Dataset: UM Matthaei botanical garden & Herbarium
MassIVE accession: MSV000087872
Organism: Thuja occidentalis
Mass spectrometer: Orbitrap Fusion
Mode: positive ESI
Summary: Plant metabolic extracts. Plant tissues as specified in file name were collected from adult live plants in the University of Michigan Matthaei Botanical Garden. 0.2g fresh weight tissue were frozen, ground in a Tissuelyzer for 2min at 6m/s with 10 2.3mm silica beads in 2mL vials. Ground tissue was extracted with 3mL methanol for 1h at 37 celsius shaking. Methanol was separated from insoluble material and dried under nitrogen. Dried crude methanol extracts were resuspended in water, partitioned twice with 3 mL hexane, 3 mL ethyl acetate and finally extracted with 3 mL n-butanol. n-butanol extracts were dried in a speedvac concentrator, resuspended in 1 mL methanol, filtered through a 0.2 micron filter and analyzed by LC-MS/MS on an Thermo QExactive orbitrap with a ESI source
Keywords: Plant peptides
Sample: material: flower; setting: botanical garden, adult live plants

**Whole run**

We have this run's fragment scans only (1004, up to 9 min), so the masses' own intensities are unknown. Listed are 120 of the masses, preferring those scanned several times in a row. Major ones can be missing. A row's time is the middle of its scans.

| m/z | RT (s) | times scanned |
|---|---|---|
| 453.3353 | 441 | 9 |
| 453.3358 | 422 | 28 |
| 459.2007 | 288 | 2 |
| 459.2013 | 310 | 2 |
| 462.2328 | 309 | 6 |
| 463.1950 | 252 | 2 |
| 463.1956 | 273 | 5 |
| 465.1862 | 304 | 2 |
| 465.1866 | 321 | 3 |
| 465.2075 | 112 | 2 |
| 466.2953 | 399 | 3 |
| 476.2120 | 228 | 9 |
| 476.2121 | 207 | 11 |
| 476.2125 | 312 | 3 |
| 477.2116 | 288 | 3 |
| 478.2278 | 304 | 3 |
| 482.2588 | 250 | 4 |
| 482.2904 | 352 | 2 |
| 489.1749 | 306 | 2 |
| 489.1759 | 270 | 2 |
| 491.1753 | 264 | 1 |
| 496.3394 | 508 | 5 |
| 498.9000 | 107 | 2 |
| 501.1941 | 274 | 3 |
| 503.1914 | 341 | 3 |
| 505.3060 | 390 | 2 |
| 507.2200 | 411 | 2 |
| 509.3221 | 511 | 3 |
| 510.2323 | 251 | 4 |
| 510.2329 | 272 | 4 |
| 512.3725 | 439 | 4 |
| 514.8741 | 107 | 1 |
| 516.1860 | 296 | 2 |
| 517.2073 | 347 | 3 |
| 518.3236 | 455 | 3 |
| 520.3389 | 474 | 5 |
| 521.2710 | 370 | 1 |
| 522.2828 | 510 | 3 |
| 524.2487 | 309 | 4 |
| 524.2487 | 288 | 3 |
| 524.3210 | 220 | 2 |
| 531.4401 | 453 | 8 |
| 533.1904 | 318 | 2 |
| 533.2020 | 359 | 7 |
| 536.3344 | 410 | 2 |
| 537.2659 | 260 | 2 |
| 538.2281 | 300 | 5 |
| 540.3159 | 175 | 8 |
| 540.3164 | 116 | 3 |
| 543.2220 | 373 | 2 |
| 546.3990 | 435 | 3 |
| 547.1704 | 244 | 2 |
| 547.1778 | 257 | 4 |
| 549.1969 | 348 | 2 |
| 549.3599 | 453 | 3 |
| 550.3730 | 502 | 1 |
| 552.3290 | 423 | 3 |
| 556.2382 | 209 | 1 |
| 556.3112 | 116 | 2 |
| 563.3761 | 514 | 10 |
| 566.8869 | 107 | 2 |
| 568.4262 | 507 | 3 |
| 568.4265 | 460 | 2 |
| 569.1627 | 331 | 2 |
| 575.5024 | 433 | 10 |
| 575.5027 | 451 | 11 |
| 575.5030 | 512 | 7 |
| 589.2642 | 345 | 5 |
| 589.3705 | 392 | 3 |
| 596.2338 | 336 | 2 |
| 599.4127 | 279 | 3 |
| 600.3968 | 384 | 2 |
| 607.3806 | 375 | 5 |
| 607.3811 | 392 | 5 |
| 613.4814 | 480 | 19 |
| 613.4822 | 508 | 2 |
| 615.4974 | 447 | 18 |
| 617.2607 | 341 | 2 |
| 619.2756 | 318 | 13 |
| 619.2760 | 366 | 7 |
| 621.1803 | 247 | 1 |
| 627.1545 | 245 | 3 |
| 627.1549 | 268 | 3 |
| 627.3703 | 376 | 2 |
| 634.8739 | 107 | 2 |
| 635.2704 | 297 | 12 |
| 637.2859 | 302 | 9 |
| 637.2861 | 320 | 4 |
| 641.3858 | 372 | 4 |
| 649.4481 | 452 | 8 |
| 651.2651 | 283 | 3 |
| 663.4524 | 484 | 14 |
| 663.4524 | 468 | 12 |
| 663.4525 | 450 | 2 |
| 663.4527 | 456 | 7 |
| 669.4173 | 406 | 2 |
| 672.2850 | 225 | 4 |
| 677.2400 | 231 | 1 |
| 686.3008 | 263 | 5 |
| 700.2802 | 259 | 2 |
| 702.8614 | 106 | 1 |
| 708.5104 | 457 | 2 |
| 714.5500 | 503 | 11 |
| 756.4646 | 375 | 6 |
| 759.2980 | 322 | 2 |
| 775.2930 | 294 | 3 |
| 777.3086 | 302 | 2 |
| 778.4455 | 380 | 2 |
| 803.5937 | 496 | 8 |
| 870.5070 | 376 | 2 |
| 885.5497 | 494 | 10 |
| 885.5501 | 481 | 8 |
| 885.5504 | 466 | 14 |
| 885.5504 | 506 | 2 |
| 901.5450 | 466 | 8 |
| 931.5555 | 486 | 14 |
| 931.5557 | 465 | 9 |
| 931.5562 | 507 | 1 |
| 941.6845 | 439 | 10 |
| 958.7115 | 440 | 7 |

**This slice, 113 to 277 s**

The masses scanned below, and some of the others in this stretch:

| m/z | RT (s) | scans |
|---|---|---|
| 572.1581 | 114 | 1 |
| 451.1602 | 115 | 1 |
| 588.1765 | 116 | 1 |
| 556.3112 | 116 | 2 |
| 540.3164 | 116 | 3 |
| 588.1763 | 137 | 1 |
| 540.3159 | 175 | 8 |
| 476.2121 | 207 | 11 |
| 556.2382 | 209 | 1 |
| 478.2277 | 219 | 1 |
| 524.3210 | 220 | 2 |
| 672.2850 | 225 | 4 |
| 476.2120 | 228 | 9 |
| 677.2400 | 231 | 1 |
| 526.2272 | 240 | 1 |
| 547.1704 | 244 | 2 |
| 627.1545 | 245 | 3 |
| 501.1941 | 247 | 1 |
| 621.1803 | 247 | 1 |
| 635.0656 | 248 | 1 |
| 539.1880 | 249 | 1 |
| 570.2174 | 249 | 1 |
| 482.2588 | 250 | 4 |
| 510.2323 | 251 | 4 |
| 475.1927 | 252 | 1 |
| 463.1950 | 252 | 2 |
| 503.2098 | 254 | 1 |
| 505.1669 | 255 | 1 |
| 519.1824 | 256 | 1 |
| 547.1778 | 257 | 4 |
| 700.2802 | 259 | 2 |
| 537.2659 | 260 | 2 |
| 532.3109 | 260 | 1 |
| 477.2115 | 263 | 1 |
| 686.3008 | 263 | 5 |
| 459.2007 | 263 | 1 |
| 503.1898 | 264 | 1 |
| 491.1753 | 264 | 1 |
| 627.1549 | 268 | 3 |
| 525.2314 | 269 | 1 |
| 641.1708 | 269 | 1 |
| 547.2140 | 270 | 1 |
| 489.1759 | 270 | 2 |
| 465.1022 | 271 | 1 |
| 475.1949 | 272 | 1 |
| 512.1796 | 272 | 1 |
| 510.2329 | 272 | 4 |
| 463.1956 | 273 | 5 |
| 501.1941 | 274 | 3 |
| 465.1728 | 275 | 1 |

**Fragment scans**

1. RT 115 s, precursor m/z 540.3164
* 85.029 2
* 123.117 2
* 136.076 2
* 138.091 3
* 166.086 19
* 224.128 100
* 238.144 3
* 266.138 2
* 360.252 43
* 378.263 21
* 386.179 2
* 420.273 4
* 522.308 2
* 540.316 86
Formula only (level 4): ion C28H46NO9+; adduct uncertain.
Assigned peaks: 166.086: C9H12NO2+; 224.128: C12H18NO3+; 360.252: C22H34NO3+; 378.263: C22H36NO4+; 540.316: C28H46NO9+ precursor

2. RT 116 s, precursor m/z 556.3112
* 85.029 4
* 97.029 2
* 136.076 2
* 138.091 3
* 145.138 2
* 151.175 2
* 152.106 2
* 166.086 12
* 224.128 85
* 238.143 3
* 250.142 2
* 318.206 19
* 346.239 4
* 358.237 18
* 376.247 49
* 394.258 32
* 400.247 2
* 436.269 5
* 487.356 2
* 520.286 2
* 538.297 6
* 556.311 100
Tentative composition C28H46NO10+.
Assigned peaks: 85.029: C4H5O2+; 166.086: C9H12NO2+; 224.128: C12H18NO3+; 318.206: C19H28NO3+; 346.239: C21H32NO3+; 358.237: C22H32NO3+; 376.247: C22H34NO4+; 394.258: C22H36NO5+; 436.269: C24H38NO6+; 556.311: C28H46NO10+ precursor

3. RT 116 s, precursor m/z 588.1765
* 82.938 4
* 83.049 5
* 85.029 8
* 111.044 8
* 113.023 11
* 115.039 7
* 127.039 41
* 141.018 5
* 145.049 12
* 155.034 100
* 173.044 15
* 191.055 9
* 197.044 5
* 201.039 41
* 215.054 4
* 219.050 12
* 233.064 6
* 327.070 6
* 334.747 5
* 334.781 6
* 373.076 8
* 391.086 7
Ion C21H34NO18+, likely [M+NH4]+ of C21H30O18; structure open. Likely class: Organooxygen compounds.
Assigned peaks: 83.049: C5H7O+; 85.029: C4H5O2+; 111.044: C6H7O2+; 113.023: C5H5O3+; 115.039: C5H7O3+; 127.039: C6H7O3+; 141.018: C6H5O4+; 145.049: C6H9O4+; 155.034: C7H7O4+; 173.044: C7H9O5+; 191.055: C7H11O6+; 197.044: C9H9O5+; 201.039: C8H9O6+; 215.054: C9H11O6+; 219.050: C8H11O7+; 391.086: C15H19O12+

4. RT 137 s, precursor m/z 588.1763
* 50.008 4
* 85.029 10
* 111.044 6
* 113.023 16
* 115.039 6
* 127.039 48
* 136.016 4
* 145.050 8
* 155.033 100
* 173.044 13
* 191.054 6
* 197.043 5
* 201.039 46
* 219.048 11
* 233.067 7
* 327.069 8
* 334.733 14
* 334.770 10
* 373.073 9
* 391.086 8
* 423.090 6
Ion C21H34NO18+, likely [M+NH4]+ of C21H30O18; structure open. Likely class: Organooxygen compounds.
Assigned peaks: 85.029: C4H5O2+; 111.044: C6H7O2+; 113.023: C5H5O3+; 115.039: C5H7O3+; 127.039: C6H7O3+; 145.050: C6H9O4+; 155.033: C7H7O4+; 173.044: C7H9O5+; 201.039: C8H9O6+; 233.067: C9H13O7+; 391.086: C15H19O12+; 423.090: C19H19O11+

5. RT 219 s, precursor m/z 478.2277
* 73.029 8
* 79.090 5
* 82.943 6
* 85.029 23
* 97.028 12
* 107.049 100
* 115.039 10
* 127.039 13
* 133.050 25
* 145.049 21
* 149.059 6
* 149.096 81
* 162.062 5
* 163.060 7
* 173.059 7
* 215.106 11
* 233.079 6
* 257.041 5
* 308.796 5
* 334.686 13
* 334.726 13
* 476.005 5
Ion C21H36NO11+, likely [M+NH4]+ of C21H32O11; structure open. Likely class: Fatty Acyls.
Assigned peaks: 73.029: C3H5O2+; 85.029: C4H5O2+; 97.028: C5H5O2+; 107.049: C7H7O+; 115.039: C5H7O3+; 127.039: C6H7O3+; 133.050: C5H9O4+; 145.049: C6H9O4+; 149.059: C9H9O2+; 149.096: C10H13O+; 163.060: C6H11O5+; 215.106: C14H15O2+
Possible structures for C21H32O11 [M+NH4]+ (probability): 20% CC(CCc1ccc(O)cc1)OC1OC(COC2OC(CO)C(O)C2O)C(O)C(O)C1O; 8% CC(CCc1ccc(O)cc1)OC1OC(COC2OCC(O)(CO)C2O)C(O)C(O)C1O; 7% CC(CCc1ccc(O)cc1)OC1OC(COC2OCC(O)C(O)C2O)C(O)C(O)C1O; 65% none of these

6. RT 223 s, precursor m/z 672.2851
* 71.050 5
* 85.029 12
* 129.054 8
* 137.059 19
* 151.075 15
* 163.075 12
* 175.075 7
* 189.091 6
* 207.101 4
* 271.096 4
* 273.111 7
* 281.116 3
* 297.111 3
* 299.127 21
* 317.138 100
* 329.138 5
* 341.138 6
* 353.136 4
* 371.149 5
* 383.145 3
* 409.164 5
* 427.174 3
Ion C31H46NO15+, likely [M+NH4]+ of C31H42O15; structure open. Likely class: 2-arylbenzofuran flavonoids.
Assigned peaks: 71.050: C4H7O+; 85.029: C4H5O2+; 129.054: C6H9O3+; 137.059: C8H9O2+; 151.075: C9H11O2+; 163.075: C10H11O2+; 175.075: C11H11O2+; 189.091: C12H13O2+; 271.096: C16H15O4+; 299.127: C18H19O4+; 317.138: C18H21O5+; 329.138: C19H21O5+; 341.138: C20H21O5+; 371.149: C21H23O6+

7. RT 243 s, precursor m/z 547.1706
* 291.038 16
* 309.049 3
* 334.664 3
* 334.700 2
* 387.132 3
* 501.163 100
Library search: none. Candidate ion formulas, none certain: C21H31N4O11S+ 0.29. Losses from the precursor: CH2O2 to 501.163.

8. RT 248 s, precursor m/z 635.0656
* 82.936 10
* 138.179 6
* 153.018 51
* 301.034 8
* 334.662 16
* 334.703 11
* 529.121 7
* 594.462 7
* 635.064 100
Tentative composition C27H21O18+. The selected precursor is its M+2 isotope peak.

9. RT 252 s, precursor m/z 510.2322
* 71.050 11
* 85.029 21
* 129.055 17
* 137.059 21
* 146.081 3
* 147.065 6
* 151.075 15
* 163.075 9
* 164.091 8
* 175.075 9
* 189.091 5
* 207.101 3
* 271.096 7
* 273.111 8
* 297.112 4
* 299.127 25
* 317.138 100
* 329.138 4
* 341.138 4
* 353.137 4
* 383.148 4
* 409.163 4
C25H32O10, [M+NH4]+: Massonianoside B or an isomer (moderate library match). COc1cc(C2Oc3c(O)cc(CCCO)cc3C2CO)ccc1OC1OC(C)C(O)C(O)C1O. Belongs to 2-arylbenzofuran flavonoids.
Assigned peaks: 71.050: C4H7O+; 85.029: C4H5O2+; 129.055: C6H9O3+; 137.059: C8H9O2+; 146.081: C6H12NO3+; 147.065: C6H11O4+; 151.075: C9H11O2+; 163.075: C10H11O2+; 164.091: C6H14NO4+; 175.075: C11H11O2+; 189.091: C12H13O2+; 271.096: C16H15O4+; 273.111: C16H17O4+; 299.127: C18H19O4+; 317.138: C18H21O5+

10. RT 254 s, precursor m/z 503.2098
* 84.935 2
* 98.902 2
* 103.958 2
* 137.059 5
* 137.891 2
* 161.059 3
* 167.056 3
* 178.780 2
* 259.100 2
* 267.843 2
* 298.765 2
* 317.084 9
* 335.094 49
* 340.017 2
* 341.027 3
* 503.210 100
Tentative composition C21H36NaO12+.
Assigned peaks: 137.059: C8H9O2+; 317.084: C11H18NaO9+; 335.094: C11H20NaO10+; 503.210: C21H36NaO12+ precursor

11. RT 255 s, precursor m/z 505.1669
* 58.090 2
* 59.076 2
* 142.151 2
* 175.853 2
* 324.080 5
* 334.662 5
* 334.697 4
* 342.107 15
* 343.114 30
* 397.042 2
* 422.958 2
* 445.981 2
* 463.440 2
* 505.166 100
Tentative composition C23H30NaO11+. A better scan would help confirm this.
Assigned peaks: 324.080: C13H17NaO8+•; 342.107: C17H19NaO6+•; 343.114: C17H20NaO6+; 505.166: C23H30NaO11+ precursor
Possible structures for C23H30O11 [M+Na]+ (probability): 30% COc1c(C)c2c(c(OC3OC(CO)C(O)C(O)C3O)c1CC=C(C)CCC(=O)O)C(=O)OC2; 70% none of these

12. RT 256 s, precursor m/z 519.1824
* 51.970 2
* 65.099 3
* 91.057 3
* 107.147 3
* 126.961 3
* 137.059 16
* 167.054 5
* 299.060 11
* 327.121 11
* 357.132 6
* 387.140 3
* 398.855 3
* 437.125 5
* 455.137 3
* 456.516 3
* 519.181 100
Ion C24H32NaO11+, likely [M+Na]+ of C24H32O11; structure open. A better scan would help confirm this.
Assigned peaks: 137.059: C8H9O2+; 167.054: C5H11O6+; 327.121: C17H20NaO5+; 357.132: C18H22NaO6+; 387.140: C19H24NaO7+; 519.181: C24H32NaO11+ precursor

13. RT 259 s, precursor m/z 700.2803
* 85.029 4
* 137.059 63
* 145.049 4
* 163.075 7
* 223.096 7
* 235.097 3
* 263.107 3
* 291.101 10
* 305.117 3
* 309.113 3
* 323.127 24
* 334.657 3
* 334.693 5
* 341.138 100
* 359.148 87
[M+NH4]+ of C32H42O16; a weak lead is Matairesinol 4'-O-beta-gentiobioside, COc1cc(CC2COC(=O)C2Cc2ccc(OC3OC(COC4OC(CO)C(O)C(O)C4O)C(O)C(O)C3O)c(OC)c2)ccc1O or something close to it. Likely class: Lignan glycosides.
Assigned peaks: 137.059: C8H9O2+; 145.049: C6H9O4+; 163.075: C10H11O2+; 223.096: C12H15O4+; 291.101: C19H15O3+; 323.127: C20H19O4+; 341.138: C20H21O5+; 359.148: C20H23O6+
Possible structures for C32H42O16 [M+NH4]+ (probability): 18% Matairesinol 4'-O-beta-gentiobioside, COc1cc(CC2COC(=O)C2Cc2ccc(OC3OC(COC4OC(CO)C(O)C(O)C4O)C(O)C(O)C3O)c(OC)c2)ccc1O; 5% COc1cc(CC2COC(=O)C2Cc2ccc(OC3OC(CO)C(O)C(O)C3O)c(OC)c2)ccc1OC1OC(CO)C(O)C(O)C1O; 77% none of these

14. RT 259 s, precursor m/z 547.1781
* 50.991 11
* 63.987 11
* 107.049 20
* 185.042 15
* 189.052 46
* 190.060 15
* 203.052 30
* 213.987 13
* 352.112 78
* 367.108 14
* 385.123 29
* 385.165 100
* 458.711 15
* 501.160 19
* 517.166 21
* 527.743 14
Tentative composition C25H32NaO12+.
Assigned peaks: 107.049: C7H7O+; 185.042: C6H10NaO5+; 189.052: C9H10NaO3+; 190.060: C9H11NaO3+•; 203.052: C6H12NaO6+; 352.112: C15H21NaO8+•; 385.165: C22H25O6+; 517.166: C24H30NaO11+ (loss of CH2O)

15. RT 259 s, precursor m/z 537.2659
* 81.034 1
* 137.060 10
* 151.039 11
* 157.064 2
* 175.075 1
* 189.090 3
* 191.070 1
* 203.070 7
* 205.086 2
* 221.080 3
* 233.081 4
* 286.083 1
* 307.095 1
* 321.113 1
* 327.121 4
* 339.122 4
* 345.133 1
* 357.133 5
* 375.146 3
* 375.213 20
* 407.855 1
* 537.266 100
Tentative composition C26H42NaO10+. This ion alone may not settle the call.
Assigned peaks: 81.034: C5H5O+; 137.060: C8H9O2+; 151.039: C8H7O3+; 157.064: C11H9O+; 175.075: C11H11O2+; 189.090: C12H13O2+; 191.070: C11H11O3+; 203.070: C12H11O3+; 205.086: C12H13O3+; 221.080: C12H13O4+; 233.081: C13H13O4+; 375.213: C20H32NaO5+; 537.266: C26H42NaO10+ precursor

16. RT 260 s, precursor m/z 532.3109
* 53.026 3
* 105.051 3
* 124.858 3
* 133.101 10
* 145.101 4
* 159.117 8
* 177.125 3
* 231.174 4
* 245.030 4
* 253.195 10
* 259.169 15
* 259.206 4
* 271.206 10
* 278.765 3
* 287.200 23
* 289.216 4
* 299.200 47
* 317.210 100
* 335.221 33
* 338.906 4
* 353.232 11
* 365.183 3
Ion C26H46NO10+, likely [M+NH4]+ of C26H42O10; structure open. Some main peaks are unassigned, so the spectrum may be mixed.

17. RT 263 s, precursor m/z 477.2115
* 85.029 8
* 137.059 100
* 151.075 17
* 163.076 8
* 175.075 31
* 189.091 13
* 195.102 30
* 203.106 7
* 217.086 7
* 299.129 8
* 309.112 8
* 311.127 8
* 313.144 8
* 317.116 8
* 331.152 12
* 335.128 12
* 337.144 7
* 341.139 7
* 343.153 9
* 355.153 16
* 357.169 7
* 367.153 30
Ion C25H33O9+, likely [M+H]+ of C25H32O9; structure open.
Assigned peaks: 85.029: C4H5O2+; 137.059: C8H9O2+; 151.075: C9H11O2+; 163.076: C10H11O2+; 175.075: C11H11O2+; 189.091: C12H13O2+; 195.102: C11H15O3+; 203.106: C13H15O2+; 217.086: C13H13O3+; 299.129: C18H19O4+; 311.127: C19H19O4+; 313.144: C19H21O4+; 341.139: C20H21O5+; 343.153: C20H23O5+; 355.153: C21H23O5+; 357.169: C21H25O5+; 367.153: C22H23O5+

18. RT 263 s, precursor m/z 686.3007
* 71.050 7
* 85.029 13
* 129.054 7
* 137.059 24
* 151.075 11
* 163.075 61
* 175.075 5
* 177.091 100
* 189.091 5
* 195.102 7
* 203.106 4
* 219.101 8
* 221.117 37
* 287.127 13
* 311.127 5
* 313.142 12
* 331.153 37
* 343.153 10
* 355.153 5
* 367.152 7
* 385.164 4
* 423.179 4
Ion C32H48NO15+, likely [M+NH4]+ of C32H44O15; structure open. Likely class: 2-arylbenzofuran flavonoids.
Assigned peaks: 71.050: C4H7O+; 85.029: C4H5O2+; 129.054: C6H9O3+; 137.059: C8H9O2+; 151.075: C9H11O2+; 163.075: C10H11O2+; 175.075: C11H11O2+; 177.091: C11H13O2+; 189.091: C12H13O2+; 195.102: C11H15O3+; 203.106: C13H15O2+; 219.101: C13H15O3+; 221.117: C13H17O3+; 287.127: C17H19O4+; 311.127: C19H19O4+; 313.142: C19H21O4+; 331.153: C19H23O5+; 343.153: C20H23O5+; 355.153: C21H23O5+; 367.152: C22H23O5+; 385.164: C22H25O6+
Possible structures for C32H44O15 [M+NH4]+ (probability): 18% COc1cc(C2Oc3c(OC)cc(CCCO)cc3C2COC2OC(COC3OC(C)C(O)C(O)C3O)C(O)C(O)C2O)ccc1O; 14% COc1cc(C2Oc3c(OC)cc(CCCOC4OC(CO)C(O)C(O)C4O)cc3C2COC2OC(C)C(O)C(O)C2O)ccc1O; 6% COc1cc(C2Oc3c(OC)cc(CCCO)cc3C2COC2OC(CO)C(O)C(O)C2O)ccc1OC1OC(C)C(O)C(O)C1O (in silico); 62% none of these

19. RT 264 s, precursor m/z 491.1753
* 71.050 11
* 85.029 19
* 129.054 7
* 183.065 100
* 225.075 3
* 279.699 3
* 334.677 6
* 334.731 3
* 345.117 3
Ion C21H31O13+, likely [M+H]+ of C21H30O13; structure open. Likely class: Organooxygen compounds.
Assigned peaks: 71.050: C4H7O+; 85.029: C4H5O2+; 129.054: C6H9O3+; 183.065: C9H11O4+
Possible structures for C21H30O13 [M+H]+ (probability): 6% COc1cc(O)c(C(C)=O)c(OC2OC(COC3OC(C)C(O)C(O)C3O)C(O)C(O)C2O)c1; 5% COc1cc(OC2OC(COC3OC(C)C(O)C(O)C3O)C(O)C(O)C2O)cc(O)c1C(C)=O; 89% none of these

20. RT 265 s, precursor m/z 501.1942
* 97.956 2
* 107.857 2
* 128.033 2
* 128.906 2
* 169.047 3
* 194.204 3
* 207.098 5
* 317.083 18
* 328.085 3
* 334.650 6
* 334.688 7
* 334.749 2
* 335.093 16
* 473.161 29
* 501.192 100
Tentative composition C21H34NaO12+.
Assigned peaks: 169.047: C6H10NaO4+; 317.083: C11H18NaO9+; 473.161: C19H30NaO12+ (loss of C2H4); 501.192: C21H34NaO12+ precursor

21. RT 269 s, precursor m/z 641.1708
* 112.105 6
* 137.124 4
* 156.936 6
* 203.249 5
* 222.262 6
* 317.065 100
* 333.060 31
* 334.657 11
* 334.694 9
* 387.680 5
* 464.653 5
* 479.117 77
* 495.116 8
Composition C28H33O17+; not identified further. Likely class: Flavonoids.
Assigned peaks: 317.065: C16H13O7+; 333.060: C16H13O8+; 479.117: C22H23O12+; 495.116: C22H23O13+

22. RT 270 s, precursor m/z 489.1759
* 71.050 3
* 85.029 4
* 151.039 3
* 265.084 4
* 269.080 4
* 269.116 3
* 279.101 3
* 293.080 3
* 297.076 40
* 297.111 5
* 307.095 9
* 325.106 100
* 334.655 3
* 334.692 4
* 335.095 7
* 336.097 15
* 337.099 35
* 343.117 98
Ion C25H29O10+, likely [M+H]+ of C25H28O10; structure open.
Assigned peaks: 85.029: C4H5O2+; 297.076: C17H13O5+; 297.111: C18H17O4+; 307.095: C19H15O4+; 325.106: C19H17O5+; 343.117: C19H19O6+

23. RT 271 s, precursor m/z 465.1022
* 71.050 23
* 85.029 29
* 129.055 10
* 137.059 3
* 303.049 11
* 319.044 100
Composition C21H21O12+; not identified further. Likely class: Flavonoids. Possibly formed in the source.
Assigned peaks: 71.050: C4H7O+; 85.029: C4H5O2+; 129.055: C6H9O3+; 303.049: C15H11O7+; 319.044: C15H11O8+

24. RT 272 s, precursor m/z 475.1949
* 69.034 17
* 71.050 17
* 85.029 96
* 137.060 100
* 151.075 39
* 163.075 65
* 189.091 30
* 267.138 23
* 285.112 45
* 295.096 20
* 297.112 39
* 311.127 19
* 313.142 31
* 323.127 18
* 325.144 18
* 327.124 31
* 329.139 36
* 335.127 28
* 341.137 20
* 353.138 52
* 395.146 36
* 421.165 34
Tentative composition C25H31O9+.
Assigned peaks: 69.034: C4H5O+; 71.050: C4H7O+; 85.029: C4H5O2+; 137.060: C8H9O2+; 151.075: C9H11O2+; 163.075: C10H11O2+; 189.091: C12H13O2+; 267.138: C18H19O2+; 285.112: C17H17O4+; 295.096: C18H15O4+; 297.112: C18H17O4+; 311.127: C19H19O4+; 313.142: C19H21O4+; 323.127: C20H19O4+; 325.144: C20H21O4+; 327.124: C19H19O5+; 329.139: C19H21O5+; 341.137: C20H21O5+; 353.138: C21H21O5+; 421.165: C25H25O6+ (loss of 3 H2O)
Possible structures for C25H32O10 [M+H-H2O]+ (probability): 20% Massonianoside B, COc1cc(C2Oc3c(O)cc(CCCO)cc3C2CO)ccc1OC1OC(C)C(O)C(O)C1O; 80% none of these

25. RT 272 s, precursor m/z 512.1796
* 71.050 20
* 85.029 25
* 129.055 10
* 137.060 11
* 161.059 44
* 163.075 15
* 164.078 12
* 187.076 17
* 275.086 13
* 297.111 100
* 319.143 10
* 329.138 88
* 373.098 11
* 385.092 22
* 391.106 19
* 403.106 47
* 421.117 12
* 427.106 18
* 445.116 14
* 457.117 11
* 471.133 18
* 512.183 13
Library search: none. No formula scored well. Losses from the precursor: C3H9NO2 to 421.117. Small ions: 129.055 C6H9O3+, 85.029 C4H5O2+, 71.050 C4H7O+.

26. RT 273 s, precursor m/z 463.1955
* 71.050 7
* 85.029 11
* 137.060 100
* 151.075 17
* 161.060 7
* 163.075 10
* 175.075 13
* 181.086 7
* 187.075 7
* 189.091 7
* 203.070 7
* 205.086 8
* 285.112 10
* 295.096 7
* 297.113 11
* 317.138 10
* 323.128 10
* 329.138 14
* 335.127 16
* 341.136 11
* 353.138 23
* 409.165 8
Tentative composition C24H31O9+.
Assigned peaks: 71.050: C4H7O+; 85.029: C4H5O2+; 137.060: C8H9O2+; 151.075: C9H11O2+; 161.060: C10H9O2+; 163.075: C10H11O2+; 175.075: C11H11O2+; 181.086: C10H13O3+; 187.075: C12H11O2+; 189.091: C12H13O2+; 203.070: C12H11O3+; 205.086: C12H13O3+; 285.112: C17H17O4+; 297.113: C18H17O4+; 317.138: C18H21O5+; 329.138: C19H21O5+; 335.127: C21H19O4+; 353.138: C21H21O5+; 409.165: C24H25O6+ (loss of 3 H2O)

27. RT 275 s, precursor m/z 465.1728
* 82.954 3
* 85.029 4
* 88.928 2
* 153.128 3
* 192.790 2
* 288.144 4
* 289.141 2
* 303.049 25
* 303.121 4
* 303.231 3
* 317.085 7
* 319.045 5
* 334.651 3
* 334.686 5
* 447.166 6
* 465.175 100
Tentative composition C21H30NaO10+.
Assigned peaks: 85.029: C4H5O2+; 153.128: C10H17O+; 289.141: C15H22NaO4+; 303.049: C13H12NaO7+; 303.121: C15H20NaO5+; 465.175: C21H30NaO10+ precursor

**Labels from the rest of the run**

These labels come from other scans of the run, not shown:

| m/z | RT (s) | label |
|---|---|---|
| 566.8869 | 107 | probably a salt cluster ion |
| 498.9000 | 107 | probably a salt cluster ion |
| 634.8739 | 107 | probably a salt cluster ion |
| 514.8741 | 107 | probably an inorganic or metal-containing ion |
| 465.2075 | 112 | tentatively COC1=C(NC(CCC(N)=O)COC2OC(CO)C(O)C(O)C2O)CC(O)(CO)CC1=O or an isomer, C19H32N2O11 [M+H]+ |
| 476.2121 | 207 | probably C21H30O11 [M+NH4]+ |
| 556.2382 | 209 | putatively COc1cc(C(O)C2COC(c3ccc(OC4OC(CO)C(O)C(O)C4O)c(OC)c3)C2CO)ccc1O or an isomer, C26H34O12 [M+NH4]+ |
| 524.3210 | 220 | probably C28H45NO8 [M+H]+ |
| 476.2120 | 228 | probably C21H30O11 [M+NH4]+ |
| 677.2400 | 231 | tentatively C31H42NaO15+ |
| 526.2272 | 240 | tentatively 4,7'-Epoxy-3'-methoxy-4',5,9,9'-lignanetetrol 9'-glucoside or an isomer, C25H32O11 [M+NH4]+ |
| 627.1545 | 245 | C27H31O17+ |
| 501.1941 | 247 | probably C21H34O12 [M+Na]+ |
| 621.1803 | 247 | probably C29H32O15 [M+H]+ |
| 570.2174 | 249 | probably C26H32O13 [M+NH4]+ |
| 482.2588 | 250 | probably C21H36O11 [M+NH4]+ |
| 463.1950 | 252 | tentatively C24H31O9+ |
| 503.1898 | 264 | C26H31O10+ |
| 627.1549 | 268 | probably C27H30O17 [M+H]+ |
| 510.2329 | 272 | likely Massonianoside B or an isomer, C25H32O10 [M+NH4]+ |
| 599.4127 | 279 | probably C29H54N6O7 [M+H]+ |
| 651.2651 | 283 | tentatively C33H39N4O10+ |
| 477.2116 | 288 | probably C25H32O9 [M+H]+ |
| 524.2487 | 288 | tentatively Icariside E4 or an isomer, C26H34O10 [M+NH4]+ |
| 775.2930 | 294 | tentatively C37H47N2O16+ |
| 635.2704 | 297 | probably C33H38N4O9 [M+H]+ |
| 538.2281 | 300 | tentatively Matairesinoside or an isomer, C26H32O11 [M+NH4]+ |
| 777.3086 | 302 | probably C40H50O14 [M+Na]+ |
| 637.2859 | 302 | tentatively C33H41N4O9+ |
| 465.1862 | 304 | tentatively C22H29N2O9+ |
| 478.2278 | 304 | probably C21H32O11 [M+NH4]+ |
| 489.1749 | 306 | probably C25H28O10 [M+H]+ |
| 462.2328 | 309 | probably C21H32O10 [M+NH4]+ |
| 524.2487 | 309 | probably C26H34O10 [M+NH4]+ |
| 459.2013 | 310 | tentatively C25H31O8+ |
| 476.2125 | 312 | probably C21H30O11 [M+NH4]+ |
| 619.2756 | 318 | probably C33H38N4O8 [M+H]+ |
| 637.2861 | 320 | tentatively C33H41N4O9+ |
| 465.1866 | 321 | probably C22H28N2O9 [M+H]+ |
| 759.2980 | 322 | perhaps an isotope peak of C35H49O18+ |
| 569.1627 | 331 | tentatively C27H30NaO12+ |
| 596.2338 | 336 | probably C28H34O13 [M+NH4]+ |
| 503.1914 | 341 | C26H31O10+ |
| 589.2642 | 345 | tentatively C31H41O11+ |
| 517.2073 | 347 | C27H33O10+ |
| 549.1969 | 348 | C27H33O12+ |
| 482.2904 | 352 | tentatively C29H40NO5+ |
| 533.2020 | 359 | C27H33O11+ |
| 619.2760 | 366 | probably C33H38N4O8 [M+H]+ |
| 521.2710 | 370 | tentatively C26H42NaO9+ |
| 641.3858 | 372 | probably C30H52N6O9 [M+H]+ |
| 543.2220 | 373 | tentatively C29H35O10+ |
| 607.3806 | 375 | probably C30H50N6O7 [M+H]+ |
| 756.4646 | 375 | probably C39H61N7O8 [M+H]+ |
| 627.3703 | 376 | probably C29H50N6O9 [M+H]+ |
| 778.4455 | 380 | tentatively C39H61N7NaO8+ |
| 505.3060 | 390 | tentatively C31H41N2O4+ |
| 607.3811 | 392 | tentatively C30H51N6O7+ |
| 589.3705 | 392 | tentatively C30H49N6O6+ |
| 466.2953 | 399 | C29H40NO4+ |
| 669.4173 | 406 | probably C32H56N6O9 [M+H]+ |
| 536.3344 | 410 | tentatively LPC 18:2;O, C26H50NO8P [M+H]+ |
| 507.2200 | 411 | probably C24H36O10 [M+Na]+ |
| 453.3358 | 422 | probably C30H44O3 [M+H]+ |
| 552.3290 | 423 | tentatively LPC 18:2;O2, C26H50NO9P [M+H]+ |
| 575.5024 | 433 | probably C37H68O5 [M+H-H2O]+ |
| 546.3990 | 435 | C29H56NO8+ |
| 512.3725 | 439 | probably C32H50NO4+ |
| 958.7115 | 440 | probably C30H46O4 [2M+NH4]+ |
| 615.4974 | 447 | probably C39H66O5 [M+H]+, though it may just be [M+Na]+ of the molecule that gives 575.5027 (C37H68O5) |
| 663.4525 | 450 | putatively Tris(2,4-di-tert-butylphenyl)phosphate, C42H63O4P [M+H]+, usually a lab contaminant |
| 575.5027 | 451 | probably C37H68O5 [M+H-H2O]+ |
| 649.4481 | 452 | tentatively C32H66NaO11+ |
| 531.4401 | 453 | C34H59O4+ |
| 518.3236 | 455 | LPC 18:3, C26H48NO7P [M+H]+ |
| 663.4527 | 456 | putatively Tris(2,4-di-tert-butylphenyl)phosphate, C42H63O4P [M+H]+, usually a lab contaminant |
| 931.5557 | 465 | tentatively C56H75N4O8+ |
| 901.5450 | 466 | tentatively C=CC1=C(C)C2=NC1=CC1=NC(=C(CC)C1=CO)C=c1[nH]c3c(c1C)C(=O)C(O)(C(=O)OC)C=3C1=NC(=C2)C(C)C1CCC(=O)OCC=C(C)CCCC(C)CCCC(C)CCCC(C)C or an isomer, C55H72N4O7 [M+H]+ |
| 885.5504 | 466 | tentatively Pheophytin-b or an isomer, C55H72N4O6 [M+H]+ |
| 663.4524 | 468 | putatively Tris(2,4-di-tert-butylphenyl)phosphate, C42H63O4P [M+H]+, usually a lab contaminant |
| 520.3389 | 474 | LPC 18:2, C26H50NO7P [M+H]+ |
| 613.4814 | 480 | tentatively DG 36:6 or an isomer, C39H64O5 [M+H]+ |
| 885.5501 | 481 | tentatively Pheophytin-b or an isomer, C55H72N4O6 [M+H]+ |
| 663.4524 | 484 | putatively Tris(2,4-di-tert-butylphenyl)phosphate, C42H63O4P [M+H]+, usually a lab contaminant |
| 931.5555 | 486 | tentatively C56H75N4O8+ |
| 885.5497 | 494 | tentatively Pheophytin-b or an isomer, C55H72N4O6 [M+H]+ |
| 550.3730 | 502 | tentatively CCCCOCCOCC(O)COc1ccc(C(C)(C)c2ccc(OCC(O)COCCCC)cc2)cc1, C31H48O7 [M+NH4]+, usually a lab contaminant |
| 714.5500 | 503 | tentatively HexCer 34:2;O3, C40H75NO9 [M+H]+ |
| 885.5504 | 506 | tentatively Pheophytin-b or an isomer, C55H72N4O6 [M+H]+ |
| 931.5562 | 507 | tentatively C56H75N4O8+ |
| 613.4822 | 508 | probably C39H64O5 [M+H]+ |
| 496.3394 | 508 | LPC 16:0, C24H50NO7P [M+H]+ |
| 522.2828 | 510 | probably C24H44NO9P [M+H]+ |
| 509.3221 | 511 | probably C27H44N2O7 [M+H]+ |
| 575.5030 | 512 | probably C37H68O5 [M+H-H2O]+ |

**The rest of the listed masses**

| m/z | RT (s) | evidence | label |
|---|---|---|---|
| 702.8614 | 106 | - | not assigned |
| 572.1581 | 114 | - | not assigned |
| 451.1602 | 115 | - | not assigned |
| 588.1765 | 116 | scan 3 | probably C21H30O18 [M+NH4]+ |
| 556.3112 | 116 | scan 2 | tentatively C28H46NO10+ |
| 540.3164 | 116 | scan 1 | C28H46NO9+ |
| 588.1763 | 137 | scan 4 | probably C21H30O18 [M+NH4]+ |
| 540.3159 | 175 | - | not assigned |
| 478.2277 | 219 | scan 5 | probably C21H32O11 [M+NH4]+ |
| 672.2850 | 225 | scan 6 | probably C31H42O15 [M+NH4]+ |
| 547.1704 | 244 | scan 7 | not assigned |
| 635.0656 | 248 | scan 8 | perhaps an isotope peak of C27H21O18+ |
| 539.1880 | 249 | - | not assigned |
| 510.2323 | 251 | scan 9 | tentatively Massonianoside B or an isomer, C25H32O10 [M+NH4]+ |
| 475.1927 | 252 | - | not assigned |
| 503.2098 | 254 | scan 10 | tentatively C21H36NaO12+ |
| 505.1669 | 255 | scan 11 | tentatively C23H30NaO11+ |
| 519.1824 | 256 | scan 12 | probably C24H32O11 [M+Na]+ |
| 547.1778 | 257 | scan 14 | tentatively C25H32NaO12+ |
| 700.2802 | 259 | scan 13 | tentatively Matairesinol 4'-O-beta-gentiobioside or an isomer, C32H42O16 [M+NH4]+ |
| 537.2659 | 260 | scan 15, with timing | probably [M+Na]+ of the molecule that gives 532.3109 (C26H42O10) |
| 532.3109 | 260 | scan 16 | probably C26H42O10 [M+NH4]+ (the spectrum may be mixed) |
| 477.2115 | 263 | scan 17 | probably C25H32O9 [M+H]+ |
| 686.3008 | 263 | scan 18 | probably C32H44O15 [M+NH4]+ |
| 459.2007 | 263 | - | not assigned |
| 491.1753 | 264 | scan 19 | probably C21H30O13 [M+H]+ |
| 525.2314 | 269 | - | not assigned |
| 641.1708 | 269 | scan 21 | C28H33O17+ |
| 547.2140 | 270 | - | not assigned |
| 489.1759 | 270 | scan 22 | probably C25H28O10 [M+H]+ |
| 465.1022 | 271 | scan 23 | C21H21O12+ |
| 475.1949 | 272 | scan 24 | tentatively C25H31O9+ |
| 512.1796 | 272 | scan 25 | not assigned |
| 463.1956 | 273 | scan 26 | tentatively C24H31O9+ |
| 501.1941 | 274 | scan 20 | tentatively C21H34NaO12+ |
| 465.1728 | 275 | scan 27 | tentatively C21H30NaO10+ |
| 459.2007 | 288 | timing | probably [M+H-H2O]+ of the molecule that gives 477.2116 (C25H32O9) |
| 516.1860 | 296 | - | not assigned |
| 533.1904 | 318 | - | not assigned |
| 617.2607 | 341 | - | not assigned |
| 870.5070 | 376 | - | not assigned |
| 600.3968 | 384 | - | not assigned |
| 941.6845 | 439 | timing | probably [2M+H]+ of the molecule that gives 958.7115 (C30H46O4) |
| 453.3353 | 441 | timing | probably [M+H-H2O]+ of the molecule that gives 958.7115 (C30H46O4) |
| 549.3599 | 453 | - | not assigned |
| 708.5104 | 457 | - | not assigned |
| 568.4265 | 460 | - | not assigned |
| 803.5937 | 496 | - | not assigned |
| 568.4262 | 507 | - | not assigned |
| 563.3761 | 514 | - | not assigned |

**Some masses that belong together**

- At 260 s, 2 masses probably come from one molecule, C26H42O10: 532.3109 [M+NH4]+ and 537.2659 [M+Na]+.
- At 288 s, 2 masses probably come from one molecule, C25H32O9: 477.2116 [M+H]+ and 459.2007 [M+H-H2O]+.
- At 440 s, 3 masses probably come from one molecule, C30H46O4: 958.7115 [2M+NH4]+, 453.3353 [M+H-H2O]+ and 941.6845 [2M+H]+.